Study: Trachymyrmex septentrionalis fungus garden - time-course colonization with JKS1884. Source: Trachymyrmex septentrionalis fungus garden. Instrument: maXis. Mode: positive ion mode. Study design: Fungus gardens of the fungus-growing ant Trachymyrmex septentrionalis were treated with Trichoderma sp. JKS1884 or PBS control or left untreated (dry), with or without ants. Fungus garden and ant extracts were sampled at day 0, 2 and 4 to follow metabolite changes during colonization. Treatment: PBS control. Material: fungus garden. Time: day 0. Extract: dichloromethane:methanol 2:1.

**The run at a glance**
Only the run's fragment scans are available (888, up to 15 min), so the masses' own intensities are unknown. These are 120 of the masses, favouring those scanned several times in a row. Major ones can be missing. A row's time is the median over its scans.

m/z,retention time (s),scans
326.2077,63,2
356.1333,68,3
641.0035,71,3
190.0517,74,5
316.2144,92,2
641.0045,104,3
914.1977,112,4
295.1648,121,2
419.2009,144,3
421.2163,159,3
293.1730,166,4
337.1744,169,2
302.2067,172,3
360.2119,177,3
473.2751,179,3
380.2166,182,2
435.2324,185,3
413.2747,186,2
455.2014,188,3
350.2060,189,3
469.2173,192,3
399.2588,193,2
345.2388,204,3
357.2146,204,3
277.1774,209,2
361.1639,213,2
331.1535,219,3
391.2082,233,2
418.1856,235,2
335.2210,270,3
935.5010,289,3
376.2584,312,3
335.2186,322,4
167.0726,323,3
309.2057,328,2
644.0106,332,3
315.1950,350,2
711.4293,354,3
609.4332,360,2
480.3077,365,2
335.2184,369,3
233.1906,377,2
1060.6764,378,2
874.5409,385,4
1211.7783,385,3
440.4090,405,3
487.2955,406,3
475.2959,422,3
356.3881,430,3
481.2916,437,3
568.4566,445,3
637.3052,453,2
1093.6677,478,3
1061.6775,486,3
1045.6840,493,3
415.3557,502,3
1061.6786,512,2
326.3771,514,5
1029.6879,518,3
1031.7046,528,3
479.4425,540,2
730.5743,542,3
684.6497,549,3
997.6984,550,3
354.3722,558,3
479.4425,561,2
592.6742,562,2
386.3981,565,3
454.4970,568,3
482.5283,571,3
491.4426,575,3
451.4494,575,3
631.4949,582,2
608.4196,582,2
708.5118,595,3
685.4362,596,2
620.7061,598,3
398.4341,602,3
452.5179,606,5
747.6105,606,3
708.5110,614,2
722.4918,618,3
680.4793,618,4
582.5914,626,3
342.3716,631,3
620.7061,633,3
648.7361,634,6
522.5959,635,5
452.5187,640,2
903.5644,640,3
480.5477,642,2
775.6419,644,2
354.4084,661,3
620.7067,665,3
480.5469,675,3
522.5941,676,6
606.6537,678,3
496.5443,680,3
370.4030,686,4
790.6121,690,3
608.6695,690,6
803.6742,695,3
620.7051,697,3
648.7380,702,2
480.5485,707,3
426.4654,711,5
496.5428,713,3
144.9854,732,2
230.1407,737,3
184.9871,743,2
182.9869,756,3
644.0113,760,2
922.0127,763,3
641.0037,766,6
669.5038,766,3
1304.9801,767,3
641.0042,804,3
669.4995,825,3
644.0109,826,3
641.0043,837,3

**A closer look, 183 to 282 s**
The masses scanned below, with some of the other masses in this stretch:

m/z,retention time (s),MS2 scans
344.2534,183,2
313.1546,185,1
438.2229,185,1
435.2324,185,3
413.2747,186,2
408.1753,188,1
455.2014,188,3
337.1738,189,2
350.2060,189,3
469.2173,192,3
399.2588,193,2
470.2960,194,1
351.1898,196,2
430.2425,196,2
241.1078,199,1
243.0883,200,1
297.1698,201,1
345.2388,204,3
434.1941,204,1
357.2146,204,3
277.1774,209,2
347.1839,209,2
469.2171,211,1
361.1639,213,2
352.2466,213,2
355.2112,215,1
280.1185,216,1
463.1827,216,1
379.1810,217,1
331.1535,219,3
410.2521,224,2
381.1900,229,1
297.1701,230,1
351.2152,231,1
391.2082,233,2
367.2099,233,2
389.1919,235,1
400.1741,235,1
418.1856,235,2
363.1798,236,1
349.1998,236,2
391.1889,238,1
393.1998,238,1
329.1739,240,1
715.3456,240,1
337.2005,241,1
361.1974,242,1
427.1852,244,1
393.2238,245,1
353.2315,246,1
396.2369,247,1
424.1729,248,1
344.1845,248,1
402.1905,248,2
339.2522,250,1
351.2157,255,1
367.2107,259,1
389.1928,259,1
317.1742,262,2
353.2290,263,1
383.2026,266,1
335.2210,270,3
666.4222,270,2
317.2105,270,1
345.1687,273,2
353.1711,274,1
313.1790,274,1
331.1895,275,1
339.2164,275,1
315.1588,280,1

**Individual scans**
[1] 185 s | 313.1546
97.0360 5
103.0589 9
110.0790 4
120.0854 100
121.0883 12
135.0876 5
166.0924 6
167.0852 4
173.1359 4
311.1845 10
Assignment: Ion formula C18H21N2O3+; adduct and structure open. Some main peaks are unassigned, so the spectrum may be mixed.

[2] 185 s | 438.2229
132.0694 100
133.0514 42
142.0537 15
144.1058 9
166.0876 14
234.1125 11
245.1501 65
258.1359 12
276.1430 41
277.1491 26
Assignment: Ion C21H32N3O7+, likely [M+H]+ of C21H31N3O7; structure open. Confidence 0.84.
Peaks: 132.0694 C8H8N2+•; 142.0537 C9H6N2+•; 166.0876 C9H12NO2+; 234.1125 C13H16NO3+; 245.1501 C11H21N2O4+ (C10H11NO3 lost); 258.1359 C12H20NO5+ (C9H12N2O2 lost); 277.1491 C19H19NO+•

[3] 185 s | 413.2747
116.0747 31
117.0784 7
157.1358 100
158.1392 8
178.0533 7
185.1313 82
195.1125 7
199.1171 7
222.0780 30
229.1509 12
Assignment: Ion formula C20H37N4O5+; adduct and structure open. This scan alone may not settle the call. Some main peaks are unassigned, so the spectrum may be mixed.

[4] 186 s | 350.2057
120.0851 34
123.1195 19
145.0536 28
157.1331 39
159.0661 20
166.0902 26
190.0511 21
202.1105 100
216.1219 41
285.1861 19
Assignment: Best ion formula, uncertain: C18H28N3O4+. This scan alone may not settle the call.

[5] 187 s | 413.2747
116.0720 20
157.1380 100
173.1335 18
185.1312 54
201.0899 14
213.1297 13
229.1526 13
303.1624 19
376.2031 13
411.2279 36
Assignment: Best ion formula, uncertain: C20H37N4O5+.

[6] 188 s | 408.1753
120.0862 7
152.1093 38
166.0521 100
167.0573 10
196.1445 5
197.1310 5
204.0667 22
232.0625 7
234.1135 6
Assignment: Best ion formula, uncertain: C19H26N3O7+. This scan alone may not settle the call.

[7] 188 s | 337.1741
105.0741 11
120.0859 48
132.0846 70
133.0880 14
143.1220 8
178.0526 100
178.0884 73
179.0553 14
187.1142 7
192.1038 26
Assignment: Ion C17H25N2O5+, likely [M+H]+ of C17H24N2O5; structure open. This scan alone may not settle the call. Confidence 0.72.
Peaks: 178.0884 C10H12NO2+ (C7H13NO3 lost); 192.1038 C11H14NO2+ (C6H11NO3 lost)

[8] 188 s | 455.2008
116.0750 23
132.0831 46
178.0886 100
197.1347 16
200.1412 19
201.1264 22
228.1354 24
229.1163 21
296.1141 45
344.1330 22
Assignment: No confident match or formula.

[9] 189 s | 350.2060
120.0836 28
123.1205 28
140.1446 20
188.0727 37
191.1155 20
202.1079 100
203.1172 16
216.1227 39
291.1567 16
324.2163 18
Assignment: Best ion formula, uncertain: C18H28N3O4+. This scan alone may not settle the call. Confidence 0.74.
Peaks: 140.1446 C9H18N+; 188.0727 C11H10NO2+ (C7H18N2O2 lost); 202.1079 C9H16NO4+ (C9H12N2 lost)
Structure candidates for C18H27N3O4 [M+H]+, most likely first: Ala-Phe-Leu, CC(C)CC(NC(=O)C(Cc1ccccc1)NC(=O)C(C)N)C(=O)O: 9%; Ala-Phe-Ile, CCC(C)C(NC(=O)C(Cc1ccccc1)NC(=O)C(C)N)C(=O)O: 5%; not listed: 86%

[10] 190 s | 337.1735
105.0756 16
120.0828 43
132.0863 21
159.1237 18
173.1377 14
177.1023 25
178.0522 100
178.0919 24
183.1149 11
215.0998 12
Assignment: Best ion formula, uncertain: C17H25N2O5+. This scan alone may not settle the call.

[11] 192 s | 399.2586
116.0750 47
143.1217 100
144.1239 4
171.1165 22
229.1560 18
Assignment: Ion C19H35N4O5+, likely [M+H]+ of C19H34N4O5; structure open. Some main peaks are unassigned, so the spectrum may be mixed.

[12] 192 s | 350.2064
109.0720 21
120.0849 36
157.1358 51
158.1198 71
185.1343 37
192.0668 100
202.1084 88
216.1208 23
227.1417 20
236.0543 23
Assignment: Best ion formula, uncertain: C18H28N3O4+.

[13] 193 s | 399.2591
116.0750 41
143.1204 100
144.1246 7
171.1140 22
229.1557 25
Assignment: Ion C19H35N4O5+, likely [M+H]+ of C19H34N4O5; structure open. Some main peaks are unassigned, so the spectrum may be mixed.

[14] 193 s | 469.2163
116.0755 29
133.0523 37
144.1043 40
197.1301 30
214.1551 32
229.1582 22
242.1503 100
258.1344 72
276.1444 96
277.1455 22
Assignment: Not annotated.

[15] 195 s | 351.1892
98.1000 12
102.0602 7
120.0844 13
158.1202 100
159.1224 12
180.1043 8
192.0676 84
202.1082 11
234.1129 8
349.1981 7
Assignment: Best ion formula, uncertain: C18H27N2O5+. This scan alone may not settle the call. Some main peaks are unassigned, so the spectrum may be mixed.

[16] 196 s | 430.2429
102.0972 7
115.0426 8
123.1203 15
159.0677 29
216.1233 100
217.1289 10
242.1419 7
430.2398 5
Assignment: [M+H]+ of C21H35NO8; best candidate, uncertain: COC(=O)CCC(=O)OCCN1C(C)(C)CC(OC(=O)CCC(=O)OC)CC1(C)C. This scan alone may not settle the call. Confidence 0.61.
Peaks: 159.0677 C10H9NO+•; 216.1233 C10H18NO4+
Structure candidates for C21H35NO8 [M+H]+, most likely first: COC(=O)CCC(=O)OCCN1C(C)(C)CC(OC(=O)CCC(=O)OC)CC1(C)C: 61%; not listed: 39%

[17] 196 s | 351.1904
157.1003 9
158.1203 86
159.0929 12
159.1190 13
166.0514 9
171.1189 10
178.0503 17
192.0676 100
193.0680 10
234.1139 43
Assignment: Ion C18H27N2O5+, likely [M+H]+ of C18H26N2O5; structure open. This scan alone may not settle the call. Confidence 0.73.
Peaks: 159.0929 C10H11N2+ (C8H16O5 lost); 166.0514 C8H8NO3+ (C10H19NO2 lost); 178.0503 C9H8NO3+ (C9H19NO2 lost); 192.0676 C10H10NO3+ (C8H17NO2 lost); 234.1139 C13H16NO3+ (C5H11NO2 lost)

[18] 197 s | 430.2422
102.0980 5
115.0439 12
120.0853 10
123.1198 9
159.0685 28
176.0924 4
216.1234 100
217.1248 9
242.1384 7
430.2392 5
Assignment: Likely COC(=O)CCC(=O)OCCN1C(C)(C)CC(OC(=O)CCC(=O)OC)CC1(C)C (C21H35NO8, [M+H]+). Confidence 0.75.
Peaks: 159.0685 C10H9NO+•; 176.0924 C7H14NO4+; 216.1234 C10H18NO4+; 242.1384 C12H20NO4+ (C9H16O4 lost)
Structure candidates for C21H35NO8 [M+H]+, most likely first: COC(=O)CCC(=O)OCCN1C(C)(C)CC(OC(=O)CCC(=O)OC)CC1(C)C: 75%; not listed: 25%

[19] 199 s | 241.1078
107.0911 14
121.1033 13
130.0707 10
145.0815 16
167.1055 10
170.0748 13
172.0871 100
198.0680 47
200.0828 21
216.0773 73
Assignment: Best ion formula, uncertain: C13H13N4O+. Confidence 0.53.
Peaks: 172.0871 C10H10N3+ (C3H3NO lost); 198.0680 C11H8N3O+ (C2H5N lost); 200.0828 C11H10N3O+ (C2H3N lost)

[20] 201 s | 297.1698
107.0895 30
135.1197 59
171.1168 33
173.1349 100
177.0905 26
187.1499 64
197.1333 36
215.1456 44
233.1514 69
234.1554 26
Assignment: Ion formula C16H25O5+; adduct and structure open. This scan alone may not settle the call. Some main peaks are unassigned, so the spectrum may be mixed.

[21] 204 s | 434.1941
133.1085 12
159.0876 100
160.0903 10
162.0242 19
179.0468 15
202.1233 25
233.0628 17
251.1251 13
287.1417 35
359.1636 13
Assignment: Ion formula C18H32N3O7S+; adduct and structure open. This scan alone may not settle the call.

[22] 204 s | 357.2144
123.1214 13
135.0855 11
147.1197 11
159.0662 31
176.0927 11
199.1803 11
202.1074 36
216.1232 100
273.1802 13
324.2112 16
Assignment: No annotation.

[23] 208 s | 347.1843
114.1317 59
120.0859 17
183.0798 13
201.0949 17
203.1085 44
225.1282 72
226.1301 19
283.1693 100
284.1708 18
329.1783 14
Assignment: Ion C20H27O5+, likely [M+H]+ of C20H26O5; structure open. This scan alone may not settle the call. Confidence 0.70.
Peaks: 203.1085 C13H15O2+ (C7H12O3 lost); 225.1282 C16H17O+ (C4H10O4 lost); 283.1693 C19H23O2+ (CH2O2 + H2O lost); 329.1783 C20H25O4+ (H2O lost)

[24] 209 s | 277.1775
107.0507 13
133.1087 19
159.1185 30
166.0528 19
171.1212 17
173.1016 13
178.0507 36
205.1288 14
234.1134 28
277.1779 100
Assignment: Best ion formula, uncertain: C15H26NaO3+. This scan alone may not settle the call.

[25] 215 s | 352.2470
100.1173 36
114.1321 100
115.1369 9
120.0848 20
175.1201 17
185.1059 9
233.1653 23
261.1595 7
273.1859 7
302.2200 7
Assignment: Best ion formula, uncertain: C20H34NO4+. This scan alone may not settle the call. Some main peaks are unassigned, so the spectrum may be mixed.

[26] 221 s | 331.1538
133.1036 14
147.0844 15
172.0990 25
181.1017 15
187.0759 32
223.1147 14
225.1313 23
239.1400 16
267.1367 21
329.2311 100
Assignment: Ion C19H23O5+, likely [M+H]+ of C19H22O5; structure open. Some main peaks are unassigned, so the spectrum may be mixed.

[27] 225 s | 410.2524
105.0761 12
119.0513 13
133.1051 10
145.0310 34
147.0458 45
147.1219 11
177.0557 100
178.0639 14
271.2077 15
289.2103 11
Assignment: Best ion formula, uncertain: C22H36NO6+. Confidence 0.84.
Peaks: 147.0458 C9H7O2+; 177.0557 C10H9O3+; 178.0639 C10H10O3+•; 271.2077 C19H27O+ (C3H9NO5 lost)

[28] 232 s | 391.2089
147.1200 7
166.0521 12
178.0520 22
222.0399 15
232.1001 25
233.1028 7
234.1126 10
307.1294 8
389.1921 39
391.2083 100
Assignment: Best ion formula, uncertain: C20H32NaO6+. This scan alone may not settle the call.

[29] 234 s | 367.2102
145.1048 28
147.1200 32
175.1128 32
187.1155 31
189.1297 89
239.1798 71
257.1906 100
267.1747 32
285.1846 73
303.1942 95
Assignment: Ion C20H31O6+, likely [M+H]+ of C20H30O6; structure open. This scan alone may not settle the call. Confidence 0.79.
Peaks: 175.1128 C12H15O+ (C8H16O5 lost); 189.1297 C13H17O+ (C7H14O5 lost); 239.1798 C18H23+; 257.1906 C18H25O+ (C2H6O5 lost); 267.1747 C19H23O+; 285.1846 C19H25O2+

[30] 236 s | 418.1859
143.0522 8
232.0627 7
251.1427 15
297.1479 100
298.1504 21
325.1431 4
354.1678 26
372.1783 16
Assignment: Best ion formula, uncertain: C22H28NO7+. This scan alone may not settle the call.

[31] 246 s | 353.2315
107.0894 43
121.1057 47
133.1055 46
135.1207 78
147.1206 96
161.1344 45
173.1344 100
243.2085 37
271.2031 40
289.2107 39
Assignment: Ion formula C20H33O5+; adduct and structure open. This scan alone may not settle the call. Some main peaks are unassigned, so the spectrum may be mixed.

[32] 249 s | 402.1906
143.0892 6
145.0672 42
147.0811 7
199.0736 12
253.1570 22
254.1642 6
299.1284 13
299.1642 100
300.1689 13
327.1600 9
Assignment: Best ion formula, uncertain: C22H28NO6+. This scan alone may not settle the call. Confidence 0.73.
Peaks: 147.0811 C10H11O+; 299.1284 C18H19O4+ (C4H9NO2 lost); 299.1642 C19H23O3+ (C3H5NO3 lost); 327.1600 C20H23O4+ (C2H5NO2 lost)

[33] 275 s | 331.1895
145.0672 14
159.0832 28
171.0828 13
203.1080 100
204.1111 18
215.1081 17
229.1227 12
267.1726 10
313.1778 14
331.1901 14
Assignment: [M+H]+ of C20H26O4; probably 15-Hydroxy-7-oxodehydroabietic acid, CC(C)(O)c1ccc2c(c1)C(=O)CC1C(C)(C(=O)O)CCCC21C or a near isomer. Confidence 0.72.
Peaks: 203.1080 C13H15O2+ (C7H12O2 lost); 215.1081 C14H15O2+ (C6H12O2 lost); 229.1227 C15H17O2+ (C5H10O2 lost); 331.1901 precursor
Structure candidates for C20H26O4 [M+H]+, most likely first: 15-Hydroxy-7-oxodehydroabietic acid, CC(C)(O)c1ccc2c(c1)C(=O)CC1C(C)(C(=O)O)CCCC21C: 32%; not listed: 68%

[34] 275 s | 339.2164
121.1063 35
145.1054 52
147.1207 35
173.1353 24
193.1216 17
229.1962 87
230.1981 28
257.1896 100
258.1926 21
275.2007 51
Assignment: Ion formula C19H31O5+; adduct and structure open. This scan alone may not settle the call.

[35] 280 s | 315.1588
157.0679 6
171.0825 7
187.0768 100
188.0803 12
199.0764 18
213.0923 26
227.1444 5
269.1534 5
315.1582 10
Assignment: [M+H]+ of C19H22O4; best candidate, uncertain: CC(=O)c1ccc2c(c1)C(=O)CC1C(C)(C(=O)O)CCCC21C. Confidence 0.60.
Peaks: 171.0825 C12H11O+ (C7H12O3 lost); 187.0768 C12H11O2+ (C7H12O2 lost); 199.0764 C13H11O2+ (C6H12O2 lost); 213.0923 C14H13O2+ (C5H10O2 lost); 227.1444 C16H19O+ (C3H4O3 lost); 269.1534 C18H21O2+ (CH2O2 lost); 315.1582 precursor
Structure candidates for C19H22O4 [M+H]+, most likely first: CC(=O)c1ccc2c(c1)C(=O)CC1C(C)(C(=O)O)CCCC21C: 60%; not listed: 40%

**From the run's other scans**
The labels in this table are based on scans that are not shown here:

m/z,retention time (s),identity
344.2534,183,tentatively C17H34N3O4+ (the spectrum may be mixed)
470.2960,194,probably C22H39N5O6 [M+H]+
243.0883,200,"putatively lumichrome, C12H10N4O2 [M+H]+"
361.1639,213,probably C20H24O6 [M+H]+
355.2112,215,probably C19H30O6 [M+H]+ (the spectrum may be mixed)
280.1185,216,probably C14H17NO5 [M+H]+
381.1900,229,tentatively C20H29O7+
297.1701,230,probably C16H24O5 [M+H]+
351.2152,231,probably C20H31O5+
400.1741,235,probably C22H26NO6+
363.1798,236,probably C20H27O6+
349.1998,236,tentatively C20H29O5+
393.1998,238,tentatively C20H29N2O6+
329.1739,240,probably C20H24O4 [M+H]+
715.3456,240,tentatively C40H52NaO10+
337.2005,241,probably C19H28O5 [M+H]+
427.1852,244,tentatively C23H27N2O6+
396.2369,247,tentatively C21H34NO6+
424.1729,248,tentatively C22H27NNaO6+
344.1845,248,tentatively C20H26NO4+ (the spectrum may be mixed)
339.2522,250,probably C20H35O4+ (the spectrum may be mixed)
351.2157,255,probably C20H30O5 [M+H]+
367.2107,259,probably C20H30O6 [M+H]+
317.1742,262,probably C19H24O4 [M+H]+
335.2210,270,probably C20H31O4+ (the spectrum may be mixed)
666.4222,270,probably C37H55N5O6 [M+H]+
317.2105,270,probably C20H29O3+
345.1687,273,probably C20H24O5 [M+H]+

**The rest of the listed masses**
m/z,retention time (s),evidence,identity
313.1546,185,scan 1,probably C18H21N2O3+ (the spectrum may be mixed)
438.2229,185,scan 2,probably C21H31N3O7 [M+H]+
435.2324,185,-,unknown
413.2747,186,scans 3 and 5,probably C20H37N4O5+ (the spectrum may be mixed)
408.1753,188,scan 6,tentatively C19H26N3O7+
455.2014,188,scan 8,unknown
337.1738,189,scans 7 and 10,probably C17H24N2O5 [M+H]+
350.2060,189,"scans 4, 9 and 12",tentatively C18H28N3O4+
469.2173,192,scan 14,unknown
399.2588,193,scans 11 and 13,probably C19H34N4O5 [M+H]+ (the spectrum may be mixed)
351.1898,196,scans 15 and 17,probably C18H26N2O5 [M+H]+
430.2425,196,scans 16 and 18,"likely COC(=O)CCC(=O)OCCN1C(C)(C)CC(OC(=O)CCC(=O)OC)CC1(C)C, C21H35NO8 [M+H]+, usually a lab contaminant"
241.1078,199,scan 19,tentatively C13H13N4O+
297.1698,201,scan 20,probably C16H25O5+ (the spectrum may be mixed)
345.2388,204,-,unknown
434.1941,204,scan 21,probably C18H32N3O7S+
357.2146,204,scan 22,unknown
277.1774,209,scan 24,tentatively C15H26NaO3+
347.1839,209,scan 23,probably C20H26O5 [M+H]+
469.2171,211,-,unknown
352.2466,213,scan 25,tentatively C20H34NO4+ (the spectrum may be mixed)
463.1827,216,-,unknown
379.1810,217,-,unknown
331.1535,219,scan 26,probably C19H22O5 [M+H]+ (the spectrum may be mixed)
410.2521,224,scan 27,tentatively C22H36NO6+
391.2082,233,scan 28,tentatively C20H32NaO6+
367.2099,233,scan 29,probably C20H30O6 [M+H]+
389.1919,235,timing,probably [M+Na]+ of the molecule that gives 367.2099 (C20H30O6)
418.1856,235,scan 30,tentatively C22H28NO7+
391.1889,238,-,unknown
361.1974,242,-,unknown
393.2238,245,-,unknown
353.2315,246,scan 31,probably C20H33O5+ (the spectrum may be mixed)
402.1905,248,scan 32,tentatively C22H28NO6+
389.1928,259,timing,probably [M+Na]+ of the molecule that gives 367.2107 (C20H30O6)
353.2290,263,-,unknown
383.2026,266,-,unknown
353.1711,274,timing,probably [M+Na]+ of the molecule that gives 331.1895 (likely 15-Hydroxy-7-oxodehydroabietic acid or an isomer)
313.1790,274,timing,probably [M+H-H2O]+ of the molecule that gives 331.1895 (likely 15-Hydroxy-7-oxodehydroabietic acid or an isomer)
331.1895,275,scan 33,"likely 15-Hydroxy-7-oxodehydroabietic acid or an isomer, C20H26O4 [M+H]+"
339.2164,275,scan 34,probably C19H31O5+
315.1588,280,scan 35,"tentatively CC(=O)c1ccc2c(c1)C(=O)CC1C(C)(C(=O)O)CCCC21C, C19H22O4 [M+H]+"

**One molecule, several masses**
- At 233 s, 2 masses probably come from one molecule, C20H30O6: 367.2099 [M+H]+ and 389.1919 [M+Na]+.
- At 259 s, 2 masses probably come from one molecule, C20H30O6: 367.2107 [M+H]+ and 389.1928 [M+Na]+.
- At 275 s, 3 masses probably come from one molecule, likely 15-Hydroxy-7-oxodehydroabietic acid or an isomer (C20H26O4): 331.1895 [M+H]+, 353.1711 [M+Na]+ and 313.1790 [M+H-H2O]+.